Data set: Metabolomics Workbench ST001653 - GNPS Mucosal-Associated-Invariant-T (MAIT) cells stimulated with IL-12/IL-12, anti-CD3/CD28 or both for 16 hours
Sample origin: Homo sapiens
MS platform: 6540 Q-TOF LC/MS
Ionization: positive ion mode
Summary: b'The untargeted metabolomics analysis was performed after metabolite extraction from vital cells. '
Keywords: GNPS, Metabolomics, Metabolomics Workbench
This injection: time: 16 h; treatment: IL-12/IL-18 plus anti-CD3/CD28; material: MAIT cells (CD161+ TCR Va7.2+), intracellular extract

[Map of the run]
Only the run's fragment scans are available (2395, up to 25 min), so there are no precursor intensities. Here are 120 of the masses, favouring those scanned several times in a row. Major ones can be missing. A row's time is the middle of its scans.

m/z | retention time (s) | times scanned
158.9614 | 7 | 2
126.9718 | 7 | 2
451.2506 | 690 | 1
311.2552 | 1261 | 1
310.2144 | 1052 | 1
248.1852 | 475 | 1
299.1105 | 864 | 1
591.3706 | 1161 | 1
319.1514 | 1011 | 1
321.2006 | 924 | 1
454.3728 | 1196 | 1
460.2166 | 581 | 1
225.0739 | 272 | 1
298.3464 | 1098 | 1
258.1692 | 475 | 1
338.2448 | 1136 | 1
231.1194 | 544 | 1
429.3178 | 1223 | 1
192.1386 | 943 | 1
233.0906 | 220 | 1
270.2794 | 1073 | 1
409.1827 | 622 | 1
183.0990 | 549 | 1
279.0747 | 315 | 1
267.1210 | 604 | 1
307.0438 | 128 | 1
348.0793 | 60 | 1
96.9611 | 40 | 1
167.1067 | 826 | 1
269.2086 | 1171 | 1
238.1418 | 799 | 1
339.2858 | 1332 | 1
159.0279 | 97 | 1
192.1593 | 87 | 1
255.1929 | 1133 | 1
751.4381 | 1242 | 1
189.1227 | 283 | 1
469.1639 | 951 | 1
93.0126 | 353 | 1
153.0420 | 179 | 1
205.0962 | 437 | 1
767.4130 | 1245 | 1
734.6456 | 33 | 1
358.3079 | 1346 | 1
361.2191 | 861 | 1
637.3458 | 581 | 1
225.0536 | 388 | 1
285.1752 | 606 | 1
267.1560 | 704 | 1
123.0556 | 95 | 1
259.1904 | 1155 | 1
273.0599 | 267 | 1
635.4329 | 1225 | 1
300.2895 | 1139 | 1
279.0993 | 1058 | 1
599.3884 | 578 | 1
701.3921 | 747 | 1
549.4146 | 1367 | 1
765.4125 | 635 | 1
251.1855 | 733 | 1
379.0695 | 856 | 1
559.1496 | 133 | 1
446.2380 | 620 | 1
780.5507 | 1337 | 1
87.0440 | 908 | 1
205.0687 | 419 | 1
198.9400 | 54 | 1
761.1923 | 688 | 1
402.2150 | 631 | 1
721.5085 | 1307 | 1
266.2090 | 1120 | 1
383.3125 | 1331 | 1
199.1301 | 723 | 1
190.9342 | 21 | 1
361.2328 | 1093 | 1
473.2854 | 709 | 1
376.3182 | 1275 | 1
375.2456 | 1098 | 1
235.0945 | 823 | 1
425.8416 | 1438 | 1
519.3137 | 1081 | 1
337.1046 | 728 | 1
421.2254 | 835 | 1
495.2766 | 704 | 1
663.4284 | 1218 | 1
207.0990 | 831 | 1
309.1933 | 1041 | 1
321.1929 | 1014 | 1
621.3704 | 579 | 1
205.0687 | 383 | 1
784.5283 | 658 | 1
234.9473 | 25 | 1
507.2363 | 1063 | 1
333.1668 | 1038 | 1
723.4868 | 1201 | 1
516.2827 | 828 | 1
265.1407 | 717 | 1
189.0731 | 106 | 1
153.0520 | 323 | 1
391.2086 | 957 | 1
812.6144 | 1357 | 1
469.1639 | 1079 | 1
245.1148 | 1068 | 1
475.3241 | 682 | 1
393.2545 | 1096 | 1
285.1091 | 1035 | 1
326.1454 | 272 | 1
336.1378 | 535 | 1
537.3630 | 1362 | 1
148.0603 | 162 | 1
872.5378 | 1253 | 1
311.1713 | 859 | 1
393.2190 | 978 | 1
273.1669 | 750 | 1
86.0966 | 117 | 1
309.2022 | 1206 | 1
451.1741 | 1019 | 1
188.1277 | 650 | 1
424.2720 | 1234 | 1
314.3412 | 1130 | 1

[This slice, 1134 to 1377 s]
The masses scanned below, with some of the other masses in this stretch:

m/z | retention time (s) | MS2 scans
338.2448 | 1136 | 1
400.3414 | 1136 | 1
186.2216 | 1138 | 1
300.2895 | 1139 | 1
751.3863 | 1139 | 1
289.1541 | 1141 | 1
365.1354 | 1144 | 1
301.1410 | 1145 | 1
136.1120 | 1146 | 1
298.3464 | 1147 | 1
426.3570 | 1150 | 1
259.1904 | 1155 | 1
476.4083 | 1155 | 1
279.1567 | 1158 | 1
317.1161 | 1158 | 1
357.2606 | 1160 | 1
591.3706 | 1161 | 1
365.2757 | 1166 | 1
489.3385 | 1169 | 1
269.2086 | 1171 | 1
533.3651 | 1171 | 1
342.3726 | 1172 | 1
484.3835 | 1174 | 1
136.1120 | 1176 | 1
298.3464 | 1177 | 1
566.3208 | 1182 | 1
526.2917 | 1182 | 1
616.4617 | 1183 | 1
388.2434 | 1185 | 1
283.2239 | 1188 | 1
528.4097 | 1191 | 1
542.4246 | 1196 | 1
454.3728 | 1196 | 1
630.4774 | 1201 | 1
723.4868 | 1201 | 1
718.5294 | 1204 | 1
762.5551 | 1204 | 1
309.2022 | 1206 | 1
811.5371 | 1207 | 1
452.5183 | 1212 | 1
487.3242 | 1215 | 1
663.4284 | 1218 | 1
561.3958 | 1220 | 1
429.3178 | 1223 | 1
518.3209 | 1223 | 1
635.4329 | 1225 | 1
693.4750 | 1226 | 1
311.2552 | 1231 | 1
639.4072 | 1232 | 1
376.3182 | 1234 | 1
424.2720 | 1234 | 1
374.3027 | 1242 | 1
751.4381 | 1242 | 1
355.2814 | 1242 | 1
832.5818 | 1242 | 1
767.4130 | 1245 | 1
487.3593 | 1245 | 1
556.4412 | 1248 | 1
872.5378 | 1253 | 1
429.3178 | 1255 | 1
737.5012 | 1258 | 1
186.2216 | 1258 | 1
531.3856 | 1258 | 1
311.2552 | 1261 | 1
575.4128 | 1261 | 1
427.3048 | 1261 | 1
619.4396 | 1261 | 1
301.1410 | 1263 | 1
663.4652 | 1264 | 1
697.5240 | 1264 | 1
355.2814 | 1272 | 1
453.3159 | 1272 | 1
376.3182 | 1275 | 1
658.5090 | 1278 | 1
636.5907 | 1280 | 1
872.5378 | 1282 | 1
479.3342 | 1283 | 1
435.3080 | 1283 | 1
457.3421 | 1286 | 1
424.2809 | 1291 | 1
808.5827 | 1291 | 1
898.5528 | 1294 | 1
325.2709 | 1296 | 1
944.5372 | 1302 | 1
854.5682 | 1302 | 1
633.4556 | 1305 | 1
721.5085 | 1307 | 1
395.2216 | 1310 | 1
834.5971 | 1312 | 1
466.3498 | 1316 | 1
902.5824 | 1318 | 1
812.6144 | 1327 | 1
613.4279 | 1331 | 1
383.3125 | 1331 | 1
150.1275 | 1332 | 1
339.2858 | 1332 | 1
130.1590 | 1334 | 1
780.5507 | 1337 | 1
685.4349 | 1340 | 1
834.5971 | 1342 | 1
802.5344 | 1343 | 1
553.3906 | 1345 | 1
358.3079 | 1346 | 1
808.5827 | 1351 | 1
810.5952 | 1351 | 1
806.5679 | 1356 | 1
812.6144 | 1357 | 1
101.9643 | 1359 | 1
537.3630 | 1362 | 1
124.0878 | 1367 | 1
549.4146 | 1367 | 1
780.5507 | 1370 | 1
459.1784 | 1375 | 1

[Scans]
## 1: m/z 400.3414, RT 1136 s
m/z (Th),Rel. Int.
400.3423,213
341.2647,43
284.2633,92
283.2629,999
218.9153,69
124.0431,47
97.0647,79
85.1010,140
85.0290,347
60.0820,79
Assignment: Ion formula C23H46NO4+; adduct and structure open. A better scan would help confirm this.
Peak assignments: 400.3423 = C23H46NO4+ precursor | 283.2629 = C18H35O2+ | 97.0647 = C6H9O+ | 85.1010 = C6H13+ | 85.0290 = C4H5O2+

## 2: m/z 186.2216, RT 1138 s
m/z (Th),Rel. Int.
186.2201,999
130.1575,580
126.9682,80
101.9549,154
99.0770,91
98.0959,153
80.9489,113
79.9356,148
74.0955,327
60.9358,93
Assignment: Ion formula C12H28N+; adduct and structure open.

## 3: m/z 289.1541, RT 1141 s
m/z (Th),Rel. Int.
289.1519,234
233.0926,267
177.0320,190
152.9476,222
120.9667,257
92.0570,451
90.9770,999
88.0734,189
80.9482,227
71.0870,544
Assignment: Best ion formula, uncertain: C12H27NaO4P+. A better scan would help confirm this. Much of the strong signal is not assigned to this ion.

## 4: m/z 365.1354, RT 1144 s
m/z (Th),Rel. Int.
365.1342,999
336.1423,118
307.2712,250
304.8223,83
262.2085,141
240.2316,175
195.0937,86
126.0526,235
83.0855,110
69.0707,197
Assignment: Low-mass fragments fit 83.0855 C6H11+, 69.0707 C5H9+. Formula: undetermined. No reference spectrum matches.

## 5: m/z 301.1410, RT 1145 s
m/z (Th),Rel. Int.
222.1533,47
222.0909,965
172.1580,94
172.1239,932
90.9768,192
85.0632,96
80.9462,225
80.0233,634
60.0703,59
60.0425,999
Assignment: Best ion formula, uncertain: C16H22NaO4+. A better scan would help confirm this. Much of the strong signal is not assigned to this ion.

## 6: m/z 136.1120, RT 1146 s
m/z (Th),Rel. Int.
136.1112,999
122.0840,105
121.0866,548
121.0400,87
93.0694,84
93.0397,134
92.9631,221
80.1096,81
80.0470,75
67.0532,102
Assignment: Ion formula C9H14N+; adduct and structure open.

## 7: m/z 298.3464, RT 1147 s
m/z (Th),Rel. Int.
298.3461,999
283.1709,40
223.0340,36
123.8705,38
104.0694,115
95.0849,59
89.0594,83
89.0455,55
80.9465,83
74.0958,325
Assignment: Ion formula C20H44N+; adduct and structure open.

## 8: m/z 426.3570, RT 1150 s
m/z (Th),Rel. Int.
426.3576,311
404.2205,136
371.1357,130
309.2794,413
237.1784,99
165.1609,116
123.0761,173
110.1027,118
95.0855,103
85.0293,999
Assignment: Ion formula C25H48NO4+; adduct and structure open. Likely class: Fatty Acyls.
Peak assignments: 426.3576 = C25H48NO4+ precursor | 309.2794 = C20H37O2+ | 95.0855 = C7H11+ | 85.0293 = C4H5O2+

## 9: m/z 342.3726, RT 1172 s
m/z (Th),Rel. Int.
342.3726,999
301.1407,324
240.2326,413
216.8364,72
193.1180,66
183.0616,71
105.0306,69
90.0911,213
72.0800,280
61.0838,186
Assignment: Low-mass fragments fit 90.0911 C4H12NO+, 72.0800 C4H10N+. Formula: undetermined. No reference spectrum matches.

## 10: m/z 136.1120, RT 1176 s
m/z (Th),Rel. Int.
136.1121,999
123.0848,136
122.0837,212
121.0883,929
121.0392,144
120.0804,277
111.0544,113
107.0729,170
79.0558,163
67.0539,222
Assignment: Ion formula C9H14N+; adduct and structure open.
Peak assignments: 136.1121 = C9H14N+ precursor | 121.0883 = C8H11N+• | 120.0804 = C8H10N+ | 107.0729 = C7H9N+• | 67.0539 = C5H7+

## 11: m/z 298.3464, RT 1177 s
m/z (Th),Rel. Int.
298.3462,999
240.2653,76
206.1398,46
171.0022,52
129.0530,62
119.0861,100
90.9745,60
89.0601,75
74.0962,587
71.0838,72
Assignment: Ion formula C20H44N+; adduct and structure open.
Peak assignments: 298.3462 = C20H44N+ precursor | 74.0962 = C4H12N+

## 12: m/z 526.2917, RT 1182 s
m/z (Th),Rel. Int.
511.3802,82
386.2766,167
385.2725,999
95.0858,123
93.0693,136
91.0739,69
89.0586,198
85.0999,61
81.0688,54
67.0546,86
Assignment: Level 3: LPE 22:6 | C27H44NO7P | [M+H]+. Double-bond position and branching are not determined.
Peak assignments: 385.2725 = C25H37O3+ | 95.0858 = C7H11+ | 93.0693 = C7H9+ | 67.0546 = C5H7+

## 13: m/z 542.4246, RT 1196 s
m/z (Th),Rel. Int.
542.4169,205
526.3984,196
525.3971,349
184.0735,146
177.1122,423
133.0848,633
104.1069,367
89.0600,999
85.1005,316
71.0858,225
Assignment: Ion formula C27H60NO9+; adduct and structure open. Likely class: Organooxygen compounds.
Peak assignments: 525.3971 = C27H57O9+ | 177.1122 = C8H17O4+ | 89.0600 = C4H9O2+ | 85.1005 = C6H13+ | 71.0858 = C5H11+

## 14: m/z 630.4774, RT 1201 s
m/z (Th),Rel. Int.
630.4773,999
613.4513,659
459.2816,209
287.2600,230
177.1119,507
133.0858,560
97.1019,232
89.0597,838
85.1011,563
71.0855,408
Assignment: Ion formula C31H68NO11+; adduct and structure open.
Peak assignments: 630.4773 = C31H68NO11+ precursor | 613.4513 = C31H65O11+ | 459.2816 = C20H43O11+ | 287.2600 = C20H33N+• | 177.1119 = C8H17O4+ | 133.0858 = C6H13O3+ | 97.1019 = C7H13+ | 89.0597 = C4H9O2+ | 85.1011 = C6H13+ | 71.0855 = C5H11+

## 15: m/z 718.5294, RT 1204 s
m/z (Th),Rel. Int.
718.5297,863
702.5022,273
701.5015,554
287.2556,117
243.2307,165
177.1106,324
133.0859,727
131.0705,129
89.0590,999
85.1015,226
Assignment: Ion formula C35H76NO13+; adduct and structure open.
Peak assignments: 718.5297 = C35H76NO13+ precursor | 701.5015 = C35H73O13+ | 243.2307 = C15H31O2+ | 133.0859 = C6H13O3+ | 131.0705 = C6H11O3+ | 89.0590 = C4H9O2+ | 85.1015 = C6H13+

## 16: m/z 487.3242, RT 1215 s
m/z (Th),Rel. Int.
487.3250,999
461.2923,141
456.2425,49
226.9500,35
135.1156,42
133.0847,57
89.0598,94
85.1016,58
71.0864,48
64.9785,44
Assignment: Low-mass fragments fit 89.0598 C4H9O2+, 85.1016 C6H13+. Often a marker: 89.0598 (polyethylene glycol unit); isomers are possible. Formula: undetermined. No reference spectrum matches.

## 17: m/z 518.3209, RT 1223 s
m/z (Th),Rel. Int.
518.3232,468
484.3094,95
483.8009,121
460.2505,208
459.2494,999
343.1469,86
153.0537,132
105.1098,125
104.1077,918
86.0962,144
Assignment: Tentatively the lipid LPC 16:0 (C24H50NO7P, [M+Na]+). A better scan would help confirm this.
Peak assignments: 518.3232 = C24H50NNaO7P+ precursor | 459.2494 = C21H41NaO7P+ | 153.0537 = C8H9O3+ | 104.1077 = C5H14NO+ | 86.0962 = C5H12N+

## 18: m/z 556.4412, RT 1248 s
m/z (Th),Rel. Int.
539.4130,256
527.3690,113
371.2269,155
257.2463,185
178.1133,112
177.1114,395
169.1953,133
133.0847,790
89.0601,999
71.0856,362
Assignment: C28H62NO9+; most likely C28H58O9 as [M+NH4]+. No structure assigned. Likely class: Organooxygen compounds.
Possible structures for C28H58O9 [M+NH4]+ (probability): Octaethylene glycol monododecyl ether, CCCCCCCCCCCCOCCOCCOCCOCCOCCOCCOCCOCCO (49%) | CCCCCCCOCCOCCOCCOCCOCCOCCOCCOCCOCCCCC (6%) | something else (45%)
Peak assignments: 539.4130 = C28H59O9+ | 371.2269 = C16H35O9+ | 257.2463 = C16H33O2+ | 177.1114 = C8H17O4+ | 169.1953 = C12H25+ | 89.0601 = C4H9O2+ | 71.0856 = C5H11+

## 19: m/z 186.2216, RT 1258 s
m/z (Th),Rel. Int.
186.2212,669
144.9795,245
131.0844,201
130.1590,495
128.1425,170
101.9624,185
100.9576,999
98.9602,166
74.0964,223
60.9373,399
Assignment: Ion formula C12H28N+; adduct and structure open. A better scan would help confirm this. Much of the strong signal is not assigned to this ion.

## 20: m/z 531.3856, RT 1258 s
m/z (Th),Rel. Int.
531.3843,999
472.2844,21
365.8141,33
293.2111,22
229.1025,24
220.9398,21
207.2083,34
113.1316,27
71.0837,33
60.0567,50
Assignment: Best ion formula, uncertain: C27H56NaO8+. A better scan would help confirm this.

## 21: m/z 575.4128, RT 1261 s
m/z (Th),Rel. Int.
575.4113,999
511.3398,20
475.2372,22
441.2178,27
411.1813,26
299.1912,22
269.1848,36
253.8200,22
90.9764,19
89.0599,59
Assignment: Best ion formula, uncertain: C29H60NaO9+. Another ion of the same compound would help confirm this.

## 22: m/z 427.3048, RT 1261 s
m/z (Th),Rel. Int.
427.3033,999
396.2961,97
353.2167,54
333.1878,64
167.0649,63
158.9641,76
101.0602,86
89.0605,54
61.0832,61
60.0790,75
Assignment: Low-mass fragments fit 101.0602 C5H9O2+, 89.0605 C4H9O2+. Often a marker: 89.0605 (polyethylene glycol unit); isomers are possible. Formula: undetermined. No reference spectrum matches.

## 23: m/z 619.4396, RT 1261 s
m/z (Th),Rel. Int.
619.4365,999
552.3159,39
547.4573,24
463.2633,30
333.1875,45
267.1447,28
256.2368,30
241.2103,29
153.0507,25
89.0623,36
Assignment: Best ion formula, uncertain: C31H64NaO10+. Another ion of the same compound would help confirm this.

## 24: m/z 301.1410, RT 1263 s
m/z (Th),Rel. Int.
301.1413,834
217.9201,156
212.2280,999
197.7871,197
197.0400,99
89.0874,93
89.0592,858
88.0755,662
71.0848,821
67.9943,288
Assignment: Best ion formula, uncertain: C16H22NaO4+.

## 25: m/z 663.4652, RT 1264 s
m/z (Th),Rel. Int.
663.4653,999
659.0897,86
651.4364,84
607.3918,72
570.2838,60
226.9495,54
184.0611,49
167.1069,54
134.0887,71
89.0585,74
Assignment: Best ion formula, uncertain: C33H68NaO11+. Another ion of the same compound would help confirm this.

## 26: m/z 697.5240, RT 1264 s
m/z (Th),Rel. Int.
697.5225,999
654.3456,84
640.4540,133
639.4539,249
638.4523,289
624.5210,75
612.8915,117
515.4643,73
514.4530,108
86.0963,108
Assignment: C37H75N2NaO6P+; most likely C37H75N2O6P as [M+Na]+. No structure assigned.

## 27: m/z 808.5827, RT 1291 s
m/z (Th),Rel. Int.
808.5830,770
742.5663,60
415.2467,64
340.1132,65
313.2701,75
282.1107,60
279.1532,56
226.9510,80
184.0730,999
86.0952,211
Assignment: [M+H]+ of PC 38:5, C46H82NO8P (rule-based lipid annotation). Sum composition; the individual chains are not resolved.
Peak assignments: 808.5830 = C46H83NO8P+ precursor | 184.0730 = C5H15NO4P+

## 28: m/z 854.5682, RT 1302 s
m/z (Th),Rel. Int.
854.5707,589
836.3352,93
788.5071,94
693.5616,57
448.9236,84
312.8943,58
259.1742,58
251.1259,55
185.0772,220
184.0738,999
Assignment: Level 3: PC 42:10 | C50H80NO8P | [M+H]+.
Peak assignments: 854.5707 = C50H81NO8P+ precursor | 184.0738 = C5H15NO4P+

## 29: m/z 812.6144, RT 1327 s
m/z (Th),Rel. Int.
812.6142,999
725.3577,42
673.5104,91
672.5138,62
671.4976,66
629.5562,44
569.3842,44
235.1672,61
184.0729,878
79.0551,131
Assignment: PC 38:3, C46H86NO8P, [M+H]+; phosphatidylcholine by its class-specific fragments. Only the total of carbons and double bonds is known.
Peak assignments: 812.6142 = C46H87NO8P+ precursor | 671.4976 = C38H72O7P+ | 184.0729 = C5H15NO4P+ | 79.0551 = C6H7+

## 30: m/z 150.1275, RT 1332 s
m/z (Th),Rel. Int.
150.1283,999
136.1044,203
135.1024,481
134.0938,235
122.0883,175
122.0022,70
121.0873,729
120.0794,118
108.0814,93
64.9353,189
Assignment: Ion formula C10H16N+; adduct and structure open. A better scan would help confirm this.

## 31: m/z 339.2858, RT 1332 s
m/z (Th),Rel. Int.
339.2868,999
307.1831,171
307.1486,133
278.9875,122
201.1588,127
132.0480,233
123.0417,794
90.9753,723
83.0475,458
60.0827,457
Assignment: Probably MG O-16:0, C19H40O3, as [M+Na]+.

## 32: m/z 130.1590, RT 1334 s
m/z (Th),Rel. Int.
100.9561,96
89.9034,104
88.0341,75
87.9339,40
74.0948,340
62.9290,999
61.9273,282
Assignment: Ion formula C8H20N+; adduct and structure open. Much of the strong signal is not assigned to this ion.

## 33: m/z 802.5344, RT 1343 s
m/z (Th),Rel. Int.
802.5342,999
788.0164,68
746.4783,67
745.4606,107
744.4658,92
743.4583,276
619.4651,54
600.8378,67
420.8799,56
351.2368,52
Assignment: C44H78NNaO8P+; most likely C44H78NO8P as [M+Na]+. No structure assigned.
Peak assignments: 802.5342 = C44H78NNaO8P+ precursor | 745.4606 = C40H69NNaO8P+• | 744.4658 = C41H70NaO8P+• | 743.4583 = C41H69NaO8P+

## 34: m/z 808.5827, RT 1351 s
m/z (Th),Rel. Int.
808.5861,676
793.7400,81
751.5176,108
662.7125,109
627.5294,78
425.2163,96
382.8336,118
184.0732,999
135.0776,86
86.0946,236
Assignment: phosphatidylcholine; PC 38:5; C46H82NO8P; [M+H]+.
Peak assignments: 808.5861 = C46H83NO8P+ precursor | 751.5176 = C42H74NO8P+• | 184.0732 = C5H15NO4P+

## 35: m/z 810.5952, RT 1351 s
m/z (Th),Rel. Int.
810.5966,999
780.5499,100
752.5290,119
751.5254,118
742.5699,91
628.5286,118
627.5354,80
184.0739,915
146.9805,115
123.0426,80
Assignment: Best ion formula, uncertain: C44H86NNaO8P+.
Peak assignments: 810.5966 = C44H86NNaO8P+ precursor | 780.5499 = C42H80NNaO8P+ | 751.5254 = C41H77NaO8P+ | 628.5286 = C38H71NNaO4+

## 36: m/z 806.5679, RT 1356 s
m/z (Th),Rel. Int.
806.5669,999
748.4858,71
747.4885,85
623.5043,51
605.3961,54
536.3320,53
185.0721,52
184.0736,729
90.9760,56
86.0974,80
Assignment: [M+H]+ of PC 38:6, C46H80NO8P (rule-based lipid annotation).
Peak assignments: 806.5669 = C46H81NO8P+ precursor | 605.3961 = C35H58O6P+ | 536.3320 = C26H51NO8P+ | 184.0736 = C5H15NO4P+

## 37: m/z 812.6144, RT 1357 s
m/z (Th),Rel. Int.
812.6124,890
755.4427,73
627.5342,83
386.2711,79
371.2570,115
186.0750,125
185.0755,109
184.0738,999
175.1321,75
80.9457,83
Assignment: phosphatidylcholine; PC 38:3; C46H86NO8P; [M+H]+.
Peak assignments: 812.6124 = C46H87NO8P+ precursor | 627.5342 = C41H71O4+ | 186.0750 = C8H12NO4+ | 184.0738 = C5H15NO4P+ | 175.1321 = C9H19O3+

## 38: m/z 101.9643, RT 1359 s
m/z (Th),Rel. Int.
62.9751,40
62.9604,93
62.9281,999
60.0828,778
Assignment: Likely inorganic or metal-containing ion.

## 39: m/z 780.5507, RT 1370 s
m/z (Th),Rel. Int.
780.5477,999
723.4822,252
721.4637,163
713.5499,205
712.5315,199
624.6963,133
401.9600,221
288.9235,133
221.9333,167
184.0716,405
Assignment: [M+H]+ of PC 36:5, C44H78NO8P (rule-based lipid annotation).
Peak assignments: 780.5477 = C44H79NO8P+ precursor | 723.4822 = C40H70NO8P+• | 713.5499 = C41H78O7P+

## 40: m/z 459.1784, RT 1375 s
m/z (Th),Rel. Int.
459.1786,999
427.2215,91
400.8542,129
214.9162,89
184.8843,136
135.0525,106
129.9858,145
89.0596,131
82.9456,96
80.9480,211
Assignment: Low-mass fragments fit 89.0596 C4H9O2+. Often a marker: 89.0596 (polyethylene glycol unit); isomers are possible. Formula: undetermined. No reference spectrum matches.

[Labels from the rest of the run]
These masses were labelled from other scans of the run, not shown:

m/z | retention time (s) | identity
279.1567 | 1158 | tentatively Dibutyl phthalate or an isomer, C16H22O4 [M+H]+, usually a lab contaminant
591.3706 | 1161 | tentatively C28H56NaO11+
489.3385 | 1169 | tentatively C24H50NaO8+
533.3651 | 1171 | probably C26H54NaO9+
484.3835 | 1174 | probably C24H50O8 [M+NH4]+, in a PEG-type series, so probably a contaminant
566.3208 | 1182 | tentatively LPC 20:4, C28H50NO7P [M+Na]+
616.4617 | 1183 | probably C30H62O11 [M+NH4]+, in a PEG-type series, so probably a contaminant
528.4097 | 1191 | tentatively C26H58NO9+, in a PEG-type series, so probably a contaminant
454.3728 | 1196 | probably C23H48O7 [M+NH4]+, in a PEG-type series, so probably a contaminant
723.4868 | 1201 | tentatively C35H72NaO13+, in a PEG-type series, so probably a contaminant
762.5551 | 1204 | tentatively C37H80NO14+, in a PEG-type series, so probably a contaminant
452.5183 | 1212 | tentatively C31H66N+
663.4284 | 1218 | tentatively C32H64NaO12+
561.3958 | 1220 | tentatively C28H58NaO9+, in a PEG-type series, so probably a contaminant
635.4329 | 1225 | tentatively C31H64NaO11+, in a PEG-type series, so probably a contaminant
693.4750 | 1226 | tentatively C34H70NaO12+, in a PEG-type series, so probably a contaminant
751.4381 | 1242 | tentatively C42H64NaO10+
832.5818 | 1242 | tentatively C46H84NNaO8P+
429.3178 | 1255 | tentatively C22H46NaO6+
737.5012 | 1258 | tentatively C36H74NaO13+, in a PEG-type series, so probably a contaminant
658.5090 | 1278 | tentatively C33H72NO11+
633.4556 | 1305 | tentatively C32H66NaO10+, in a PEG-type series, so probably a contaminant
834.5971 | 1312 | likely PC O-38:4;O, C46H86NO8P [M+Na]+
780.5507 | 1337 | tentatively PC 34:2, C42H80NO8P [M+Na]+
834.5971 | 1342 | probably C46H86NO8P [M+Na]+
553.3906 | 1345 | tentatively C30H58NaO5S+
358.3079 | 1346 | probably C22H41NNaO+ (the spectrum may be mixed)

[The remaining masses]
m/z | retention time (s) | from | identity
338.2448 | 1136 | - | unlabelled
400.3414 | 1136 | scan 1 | probably C23H46NO4+
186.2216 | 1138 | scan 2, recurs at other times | probably C12H28N+ (perhaps background, or a peak's tail)
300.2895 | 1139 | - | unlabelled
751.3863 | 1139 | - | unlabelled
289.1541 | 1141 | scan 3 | tentatively C12H27NaO4P+ (the spectrum may be mixed)
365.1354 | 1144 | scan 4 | unlabelled
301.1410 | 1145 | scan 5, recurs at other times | tentatively C16H22NaO4+ (the spectrum may be mixed) (perhaps background, or a peak's tail)
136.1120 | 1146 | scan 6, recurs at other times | probably C9H14N+ (perhaps background, or a peak's tail)
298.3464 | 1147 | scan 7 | probably C20H44N+
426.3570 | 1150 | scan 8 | C25H48NO4+
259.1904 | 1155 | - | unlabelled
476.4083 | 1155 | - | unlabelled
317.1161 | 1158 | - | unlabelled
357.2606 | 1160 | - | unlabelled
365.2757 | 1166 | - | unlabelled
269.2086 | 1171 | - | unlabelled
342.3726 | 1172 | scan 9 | unlabelled
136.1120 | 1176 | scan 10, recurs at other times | C9H14N+ (perhaps background, or a peak's tail)
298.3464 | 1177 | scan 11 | C20H44N+
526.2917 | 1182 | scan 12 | LPE 22:6, C27H44NO7P [M+H]+
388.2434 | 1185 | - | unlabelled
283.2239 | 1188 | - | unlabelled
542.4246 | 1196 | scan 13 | C27H60NO9+, in a PEG-type series, so probably a contaminant
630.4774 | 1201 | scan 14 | C31H68NO11+, in a PEG-type series, so probably a contaminant
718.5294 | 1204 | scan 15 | C35H76NO13+, in a PEG-type series, so probably a contaminant
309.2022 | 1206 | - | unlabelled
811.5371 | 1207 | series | probably an ethoxylated polymer, one of a series with steps of C2H4O
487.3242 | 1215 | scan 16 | unlabelled
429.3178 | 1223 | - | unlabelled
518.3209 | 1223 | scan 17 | tentatively LPC 16:0, C24H50NO7P [M+Na]+
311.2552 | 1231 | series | probably an ethoxylated polymer, one of a series with steps of C2H4O
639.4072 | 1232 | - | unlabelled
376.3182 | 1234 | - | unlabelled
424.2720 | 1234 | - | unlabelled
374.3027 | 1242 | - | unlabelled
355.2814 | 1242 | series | probably an ethoxylated polymer, one of a series with steps of C2H4O
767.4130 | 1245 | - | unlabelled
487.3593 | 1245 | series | probably an ethoxylated polymer, one of a series with steps of C2H4O
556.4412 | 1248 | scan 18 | probably C28H58O9 [M+NH4]+, in a PEG-type series, so probably a contaminant
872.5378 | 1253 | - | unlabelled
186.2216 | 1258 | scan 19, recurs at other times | probably C12H28N+ (the spectrum may be mixed) (perhaps background, or a peak's tail)
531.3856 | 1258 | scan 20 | tentatively C27H56NaO8+, in a PEG-type series, so probably a contaminant
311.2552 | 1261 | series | probably an ethoxylated polymer, one of a series with steps of C2H4O
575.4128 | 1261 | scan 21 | tentatively C29H60NaO9+, in a PEG-type series, so probably a contaminant
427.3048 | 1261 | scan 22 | unlabelled
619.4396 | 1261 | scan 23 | tentatively C31H64NaO10+, in a PEG-type series, so probably a contaminant
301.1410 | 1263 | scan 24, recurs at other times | tentatively C16H22NaO4+ (perhaps background, or a peak's tail)
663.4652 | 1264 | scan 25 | tentatively C33H68NaO11+, in a PEG-type series, so probably a contaminant
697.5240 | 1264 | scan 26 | probably C37H75N2O6P [M+Na]+
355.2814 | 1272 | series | probably an ethoxylated polymer, one of a series with steps of C2H4O
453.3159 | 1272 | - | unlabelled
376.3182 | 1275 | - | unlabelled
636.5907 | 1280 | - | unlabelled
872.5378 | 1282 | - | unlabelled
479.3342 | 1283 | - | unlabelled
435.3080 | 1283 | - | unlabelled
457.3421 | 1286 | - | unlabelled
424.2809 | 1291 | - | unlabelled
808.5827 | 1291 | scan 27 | PC 38:5, C46H82NO8P [M+H]+
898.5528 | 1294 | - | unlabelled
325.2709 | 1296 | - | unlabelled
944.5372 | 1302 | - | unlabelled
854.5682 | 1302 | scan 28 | PC 42:10, C50H80NO8P [M+H]+
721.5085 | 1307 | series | probably an ethoxylated polymer, one of a series with steps of C2H4O
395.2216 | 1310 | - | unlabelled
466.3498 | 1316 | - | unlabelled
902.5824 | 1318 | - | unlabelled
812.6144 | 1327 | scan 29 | PC 38:3, C46H86NO8P [M+H]+
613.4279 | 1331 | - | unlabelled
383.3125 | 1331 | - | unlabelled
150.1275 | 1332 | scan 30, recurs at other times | probably C10H16N+ (perhaps background, or a peak's tail)
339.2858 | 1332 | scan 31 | likely MG O-16:0, C19H40O3 [M+Na]+
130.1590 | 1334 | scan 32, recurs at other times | probably C8H20N+ (the spectrum may be mixed) (perhaps background, or a peak's tail)
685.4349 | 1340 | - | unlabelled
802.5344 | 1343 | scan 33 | probably C44H78NO8P [M+Na]+
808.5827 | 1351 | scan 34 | PC 38:5, C46H82NO8P [M+H]+
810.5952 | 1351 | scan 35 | tentatively C44H86NNaO8P+
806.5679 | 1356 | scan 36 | PC 38:6, C46H80NO8P [M+H]+
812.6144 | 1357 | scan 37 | PC 38:3, C46H86NO8P [M+H]+
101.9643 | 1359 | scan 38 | probably an inorganic or metal-containing ion
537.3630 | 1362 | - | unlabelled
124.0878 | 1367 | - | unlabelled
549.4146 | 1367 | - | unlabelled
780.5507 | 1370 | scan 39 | PC 36:5, C44H78NO8P [M+H]+
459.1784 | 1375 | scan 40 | unlabelled